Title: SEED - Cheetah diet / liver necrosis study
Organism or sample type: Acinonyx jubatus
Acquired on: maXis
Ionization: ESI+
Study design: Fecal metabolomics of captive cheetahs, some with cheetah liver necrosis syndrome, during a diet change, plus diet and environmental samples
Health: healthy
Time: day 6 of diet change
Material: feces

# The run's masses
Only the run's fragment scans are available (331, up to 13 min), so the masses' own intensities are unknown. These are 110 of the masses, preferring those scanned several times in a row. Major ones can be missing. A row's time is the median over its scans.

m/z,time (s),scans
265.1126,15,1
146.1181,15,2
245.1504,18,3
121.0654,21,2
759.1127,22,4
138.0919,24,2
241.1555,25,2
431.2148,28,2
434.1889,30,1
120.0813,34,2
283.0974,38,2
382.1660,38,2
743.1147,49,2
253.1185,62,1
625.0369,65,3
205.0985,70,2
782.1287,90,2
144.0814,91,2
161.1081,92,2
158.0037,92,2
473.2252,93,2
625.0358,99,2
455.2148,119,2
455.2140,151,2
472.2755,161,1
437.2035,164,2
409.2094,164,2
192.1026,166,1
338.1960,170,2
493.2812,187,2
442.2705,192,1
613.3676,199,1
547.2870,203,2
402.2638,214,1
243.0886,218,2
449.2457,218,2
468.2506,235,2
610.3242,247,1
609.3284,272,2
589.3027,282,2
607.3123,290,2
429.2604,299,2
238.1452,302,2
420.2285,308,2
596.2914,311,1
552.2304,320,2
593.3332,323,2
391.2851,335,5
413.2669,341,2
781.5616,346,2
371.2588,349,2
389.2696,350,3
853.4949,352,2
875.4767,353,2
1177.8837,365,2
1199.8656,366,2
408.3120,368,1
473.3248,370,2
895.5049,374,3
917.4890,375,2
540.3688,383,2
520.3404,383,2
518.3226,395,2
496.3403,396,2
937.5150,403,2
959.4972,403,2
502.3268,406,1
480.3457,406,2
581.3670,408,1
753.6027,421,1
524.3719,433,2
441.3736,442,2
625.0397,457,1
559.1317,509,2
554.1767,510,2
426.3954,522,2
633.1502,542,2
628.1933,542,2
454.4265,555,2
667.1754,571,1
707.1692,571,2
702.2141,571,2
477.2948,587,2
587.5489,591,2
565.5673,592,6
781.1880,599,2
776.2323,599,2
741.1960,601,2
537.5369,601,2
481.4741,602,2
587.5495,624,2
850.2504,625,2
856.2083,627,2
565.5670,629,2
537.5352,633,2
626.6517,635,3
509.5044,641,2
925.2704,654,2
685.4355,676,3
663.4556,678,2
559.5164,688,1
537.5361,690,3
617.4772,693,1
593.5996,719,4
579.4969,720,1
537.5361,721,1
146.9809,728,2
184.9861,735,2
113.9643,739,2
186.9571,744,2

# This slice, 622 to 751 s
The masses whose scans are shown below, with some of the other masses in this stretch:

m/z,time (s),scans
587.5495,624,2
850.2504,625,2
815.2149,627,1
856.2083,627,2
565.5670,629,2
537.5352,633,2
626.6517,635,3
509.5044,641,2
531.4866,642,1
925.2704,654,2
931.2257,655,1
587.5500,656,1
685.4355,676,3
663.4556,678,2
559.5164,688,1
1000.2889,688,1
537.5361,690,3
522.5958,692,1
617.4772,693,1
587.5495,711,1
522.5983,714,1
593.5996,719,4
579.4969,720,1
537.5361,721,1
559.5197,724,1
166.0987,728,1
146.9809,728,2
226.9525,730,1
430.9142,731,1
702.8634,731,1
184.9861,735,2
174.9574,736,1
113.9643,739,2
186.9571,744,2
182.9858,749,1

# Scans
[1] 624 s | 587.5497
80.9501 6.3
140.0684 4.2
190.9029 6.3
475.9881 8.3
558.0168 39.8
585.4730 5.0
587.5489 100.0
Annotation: Likely inorganic or metal-containing ion. A better scan would help confirm this.

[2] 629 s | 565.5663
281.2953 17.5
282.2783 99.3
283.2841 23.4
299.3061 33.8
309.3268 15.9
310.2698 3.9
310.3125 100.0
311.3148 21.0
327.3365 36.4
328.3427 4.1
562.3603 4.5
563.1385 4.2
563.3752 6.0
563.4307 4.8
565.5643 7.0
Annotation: Ion formula probably C36H73N2O2+. This spectrum alone may not be enough to confirm it.

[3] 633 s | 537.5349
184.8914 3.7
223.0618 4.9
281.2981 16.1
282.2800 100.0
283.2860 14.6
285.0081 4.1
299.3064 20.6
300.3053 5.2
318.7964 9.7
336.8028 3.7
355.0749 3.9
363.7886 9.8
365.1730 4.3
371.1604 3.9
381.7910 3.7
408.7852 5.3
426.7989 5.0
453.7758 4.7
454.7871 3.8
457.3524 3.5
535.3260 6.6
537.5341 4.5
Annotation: [M+H]+ of C34H68N2O2; a weak lead is N-[2-(hexadecanoylamino)ethyl]hexadecanamide, CCCCCCCCCCCCCCCC(=O)NCCNC(=O)CCCCCCCCCCCCCCC or something close to it. Likely class: Fatty Acyls.
Annotated peaks: m/z 537.5341 precursor; m/z 299.3064 C18H39N2O+; m/z 282.2800 C18H36NO+

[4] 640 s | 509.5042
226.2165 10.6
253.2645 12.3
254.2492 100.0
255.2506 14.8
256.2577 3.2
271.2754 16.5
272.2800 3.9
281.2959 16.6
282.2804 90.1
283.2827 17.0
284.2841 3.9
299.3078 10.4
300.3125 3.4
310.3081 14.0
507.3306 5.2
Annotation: [M+H]+ of C32H64N2O2; a weak lead is N-[2-(tetradecanoylamino)ethyl]hexadecanamide, CCCCCCCCCCCCCCCC(=O)NCCNC(=O)CCCCCCCCCCCCC or something close to it. Likely class: Fatty Acyls.
Annotated peaks: m/z 299.3078 C18H39N2O+; m/z 282.2804 C18H36NO+; m/z 281.2959 C18H37N2+; m/z 271.2754 C16H35N2O+; m/z 254.2492 C16H32NO+; m/z 253.2645 C16H33N2+; m/z 226.2165 C14H28NO+

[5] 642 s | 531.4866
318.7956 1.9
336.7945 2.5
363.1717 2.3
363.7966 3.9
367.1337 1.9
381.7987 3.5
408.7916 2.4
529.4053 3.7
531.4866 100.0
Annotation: Elutes with scan 4, and the two masses fit one molecule, C32H64N2O2, as [M+H]+ there and [M+Na]+ here. So this ion is probably C32H64N2NaO2+.

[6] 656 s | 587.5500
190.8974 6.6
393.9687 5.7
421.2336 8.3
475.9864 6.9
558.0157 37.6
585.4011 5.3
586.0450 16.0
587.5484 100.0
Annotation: Composition C36H72N2NaO2+; not identified further. Another ion of the same compound would help confirm this.

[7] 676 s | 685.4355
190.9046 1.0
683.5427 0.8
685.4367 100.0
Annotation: Likely siloxane background ion. A better scan would help confirm this.

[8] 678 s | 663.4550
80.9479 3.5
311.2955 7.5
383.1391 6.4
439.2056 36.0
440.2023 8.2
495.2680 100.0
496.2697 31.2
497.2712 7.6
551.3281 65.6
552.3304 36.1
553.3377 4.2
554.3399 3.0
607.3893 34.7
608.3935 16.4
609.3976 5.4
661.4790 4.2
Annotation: C42H63O4P, seen as [M+H]+. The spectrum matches Tris(2,4-di-tert-butylphenyl)phosphate, CC(C)(C)c1ccc(OP(=O)(Oc2ccc(C(C)(C)C)cc2C(C)(C)C)Oc2ccc(C(C)(C)C)cc2C(C)(C)C)c(C(C)(C)C)c1 (MSI level 2). Isomers are not excluded. Belongs to Organic acids and derivatives / Organic phosphoric acids and derivatives.
Annotated peaks: m/z 495.2680 C30H40O4P+; m/z 439.2056 C26H32O4P+

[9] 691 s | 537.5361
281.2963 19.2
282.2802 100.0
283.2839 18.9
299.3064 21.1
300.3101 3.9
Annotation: [M+H]+ of C34H68N2O2; a weak lead is N-[2-(hexadecanoylamino)ethyl]hexadecanamide, CCCCCCCCCCCCCCCC(=O)NCCNC(=O)CCCCCCCCCCCCCCC or something close to it. Likely class: Fatty Acyls.
Annotated peaks: m/z 299.3064 C18H39N2O+; m/z 282.2802 C18H36NO+; m/z 281.2963 C18H37N2+

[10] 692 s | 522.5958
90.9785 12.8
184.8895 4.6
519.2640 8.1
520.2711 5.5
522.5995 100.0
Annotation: Ion formula probably C36H76N+. A better scan would help confirm this.

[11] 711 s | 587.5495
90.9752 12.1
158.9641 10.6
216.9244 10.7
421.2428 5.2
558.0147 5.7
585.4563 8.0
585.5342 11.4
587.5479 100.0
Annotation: Likely inorganic or metal-containing ion.

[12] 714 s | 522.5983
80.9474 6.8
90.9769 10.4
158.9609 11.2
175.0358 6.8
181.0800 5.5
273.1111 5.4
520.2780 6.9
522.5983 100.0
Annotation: Ion formula probably C36H76N+. A better scan would help confirm this.

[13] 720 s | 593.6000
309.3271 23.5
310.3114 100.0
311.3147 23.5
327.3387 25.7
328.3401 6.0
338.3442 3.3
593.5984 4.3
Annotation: [M+H]+ of C38H76N2O2; probably CCCCCCCCCCCCCCCCCC(=O)NCCNC(=O)CCCCCCCCCCCCCCCCC or a near isomer. Likely class: Fatty Acyls.
Annotated peaks: m/z 593.5984 precursor; m/z 327.3387 C20H43N2O+; m/z 310.3114 C20H40NO+; m/z 309.3271 C20H41N2+

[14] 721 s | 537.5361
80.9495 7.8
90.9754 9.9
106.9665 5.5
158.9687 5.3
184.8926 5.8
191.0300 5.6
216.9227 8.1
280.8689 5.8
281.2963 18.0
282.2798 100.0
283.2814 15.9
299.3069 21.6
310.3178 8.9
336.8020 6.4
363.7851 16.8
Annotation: [M+H]+ of C34H68N2O2; a weak lead is N-[2-(hexadecanoylamino)ethyl]hexadecanamide, CCCCCCCCCCCCCCCC(=O)NCCNC(=O)CCCCCCCCCCCCCCC or something close to it. Likely class: Fatty Acyls.
Annotated peaks: m/z 299.3069 C18H39N2O+; m/z 282.2798 C18H36NO+; m/z 281.2963 C18H37N2+

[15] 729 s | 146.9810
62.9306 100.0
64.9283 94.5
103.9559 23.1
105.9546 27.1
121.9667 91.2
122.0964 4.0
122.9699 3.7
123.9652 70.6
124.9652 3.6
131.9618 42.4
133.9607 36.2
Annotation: Likely inorganic or metal-containing ion.

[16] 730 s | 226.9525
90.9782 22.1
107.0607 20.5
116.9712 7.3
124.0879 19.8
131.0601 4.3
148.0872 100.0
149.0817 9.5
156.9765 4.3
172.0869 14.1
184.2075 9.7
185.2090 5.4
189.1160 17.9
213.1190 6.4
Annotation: Likely salt cluster ion. A better scan would help confirm this.

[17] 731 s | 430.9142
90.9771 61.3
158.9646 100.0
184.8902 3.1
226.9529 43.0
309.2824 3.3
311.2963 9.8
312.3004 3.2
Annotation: Likely salt cluster ion.

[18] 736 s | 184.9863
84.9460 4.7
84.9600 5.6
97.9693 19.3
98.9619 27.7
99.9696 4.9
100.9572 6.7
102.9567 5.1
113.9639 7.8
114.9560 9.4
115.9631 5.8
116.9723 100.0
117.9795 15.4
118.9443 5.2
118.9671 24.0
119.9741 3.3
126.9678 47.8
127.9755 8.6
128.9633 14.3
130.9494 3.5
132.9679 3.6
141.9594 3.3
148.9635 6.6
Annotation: Likely inorganic or metal-containing ion.

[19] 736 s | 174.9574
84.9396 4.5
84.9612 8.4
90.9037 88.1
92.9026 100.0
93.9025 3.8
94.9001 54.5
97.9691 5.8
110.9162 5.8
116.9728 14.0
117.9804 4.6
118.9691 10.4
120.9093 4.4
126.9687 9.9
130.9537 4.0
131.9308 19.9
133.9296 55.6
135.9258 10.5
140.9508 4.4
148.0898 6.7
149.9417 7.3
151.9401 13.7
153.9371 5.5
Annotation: Likely inorganic or metal-containing ion.

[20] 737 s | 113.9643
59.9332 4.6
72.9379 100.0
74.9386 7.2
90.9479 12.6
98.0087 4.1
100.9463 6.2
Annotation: Likely inorganic or metal-containing ion.

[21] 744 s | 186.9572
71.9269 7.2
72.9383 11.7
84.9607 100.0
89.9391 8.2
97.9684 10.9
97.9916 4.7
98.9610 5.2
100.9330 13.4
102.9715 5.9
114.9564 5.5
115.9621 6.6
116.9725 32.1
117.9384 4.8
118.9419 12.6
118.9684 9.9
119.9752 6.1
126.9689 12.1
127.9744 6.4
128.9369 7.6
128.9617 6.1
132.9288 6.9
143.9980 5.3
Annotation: Likely inorganic or metal-containing ion.

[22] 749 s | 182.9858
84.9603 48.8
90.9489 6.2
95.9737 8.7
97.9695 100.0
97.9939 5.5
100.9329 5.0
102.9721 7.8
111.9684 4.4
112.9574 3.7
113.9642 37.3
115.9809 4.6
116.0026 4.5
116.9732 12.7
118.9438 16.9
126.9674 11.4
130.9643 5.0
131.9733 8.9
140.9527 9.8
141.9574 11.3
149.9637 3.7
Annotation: Likely inorganic or metal-containing ion.

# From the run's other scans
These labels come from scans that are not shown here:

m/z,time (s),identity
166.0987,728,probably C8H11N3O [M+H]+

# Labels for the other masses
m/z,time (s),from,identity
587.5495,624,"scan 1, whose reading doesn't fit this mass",not assigned
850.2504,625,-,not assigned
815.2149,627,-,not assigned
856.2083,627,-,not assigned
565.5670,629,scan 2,tentatively C36H73N2O2+
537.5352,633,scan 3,"tentatively N-[2-(hexadecanoylamino)ethyl]hexadecanamide or an isomer, C34H68N2O2 [M+H]+, usually a lab contaminant"
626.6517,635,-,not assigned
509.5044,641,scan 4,"tentatively N-[2-(tetradecanoylamino)ethyl]hexadecanamide or an isomer, C32H64N2O2 [M+H]+, usually a lab contaminant"
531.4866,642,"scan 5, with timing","probably [M+Na]+ of the molecule that gives 509.5044 (C32H64N2O2), usually a lab contaminant"
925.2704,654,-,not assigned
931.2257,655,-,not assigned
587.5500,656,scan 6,probably C36H72N2NaO2+
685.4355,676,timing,"probably [M+Na]+ of the molecule that gives 663.4556 (putatively Tris(2,4-di-tert-butylphenyl)phosphate), usually a lab contaminant"
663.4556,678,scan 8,"putatively Tris(2,4-di-tert-butylphenyl)phosphate, C42H63O4P [M+H]+, usually a lab contaminant"
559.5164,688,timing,"probably [M+Na]+ of the molecule that gives 537.5361 (tentatively N-[2-(hexadecanoylamino)ethyl]hexadecanamide or an isomer), usually a lab contaminant"
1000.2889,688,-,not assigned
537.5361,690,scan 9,"tentatively N-[2-(hexadecanoylamino)ethyl]hexadecanamide or an isomer, C34H68N2O2 [M+H]+, usually a lab contaminant"
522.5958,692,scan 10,tentatively C36H76N+
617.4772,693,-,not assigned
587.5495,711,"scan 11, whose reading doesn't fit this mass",not assigned
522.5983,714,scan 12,tentatively C36H76N+
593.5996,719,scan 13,"likely CCCCCCCCCCCCCCCCCC(=O)NCCNC(=O)CCCCCCCCCCCCCCCCC or an isomer, C38H76N2O2 [M+H]+, usually a lab contaminant"
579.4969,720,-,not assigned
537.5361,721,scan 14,"tentatively N-[2-(hexadecanoylamino)ethyl]hexadecanamide or an isomer, C34H68N2O2 [M+H]+, usually a lab contaminant"
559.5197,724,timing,"probably [M+Na]+ of the molecule that gives 537.5361 (tentatively N-[2-(hexadecanoylamino)ethyl]hexadecanamide or an isomer), usually a lab contaminant"
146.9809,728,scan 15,probably an inorganic or metal-containing ion
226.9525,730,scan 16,probably a salt cluster ion
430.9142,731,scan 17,probably a salt cluster ion
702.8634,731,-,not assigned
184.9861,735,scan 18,probably an inorganic or metal-containing ion
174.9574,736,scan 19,probably an inorganic or metal-containing ion
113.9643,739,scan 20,probably an inorganic or metal-containing ion
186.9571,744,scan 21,probably an inorganic or metal-containing ion
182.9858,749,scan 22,probably an inorganic or metal-containing ion

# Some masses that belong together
- At 641 s, 2 masses probably come from one molecule, tentatively N-[2-(tetradecanoylamino)ethyl]hexadecanamide or an isomer (C32H64N2O2), usually a lab contaminant: 509.5044 [M+H]+ and 531.4866 [M+Na]+.
- At 678 s, 2 masses probably come from one molecule, putatively Tris(2,4-di-tert-butylphenyl)phosphate (C42H63O4P), usually a lab contaminant: 663.4556 [M+H]+ and 685.4355 [M+Na]+.
- At 690 s, 2 masses probably come from one molecule, tentatively N-[2-(hexadecanoylamino)ethyl]hexadecanamide or an isomer (C34H68N2O2), usually a lab contaminant: 537.5361 [M+H]+ and 559.5164 [M+Na]+.
- At 721 s, 2 masses probably come from one molecule, tentatively N-[2-(hexadecanoylamino)ethyl]hexadecanamide or an isomer (C34H68N2O2), usually a lab contaminant: 537.5361 [M+H]+ and 559.5197 [M+Na]+.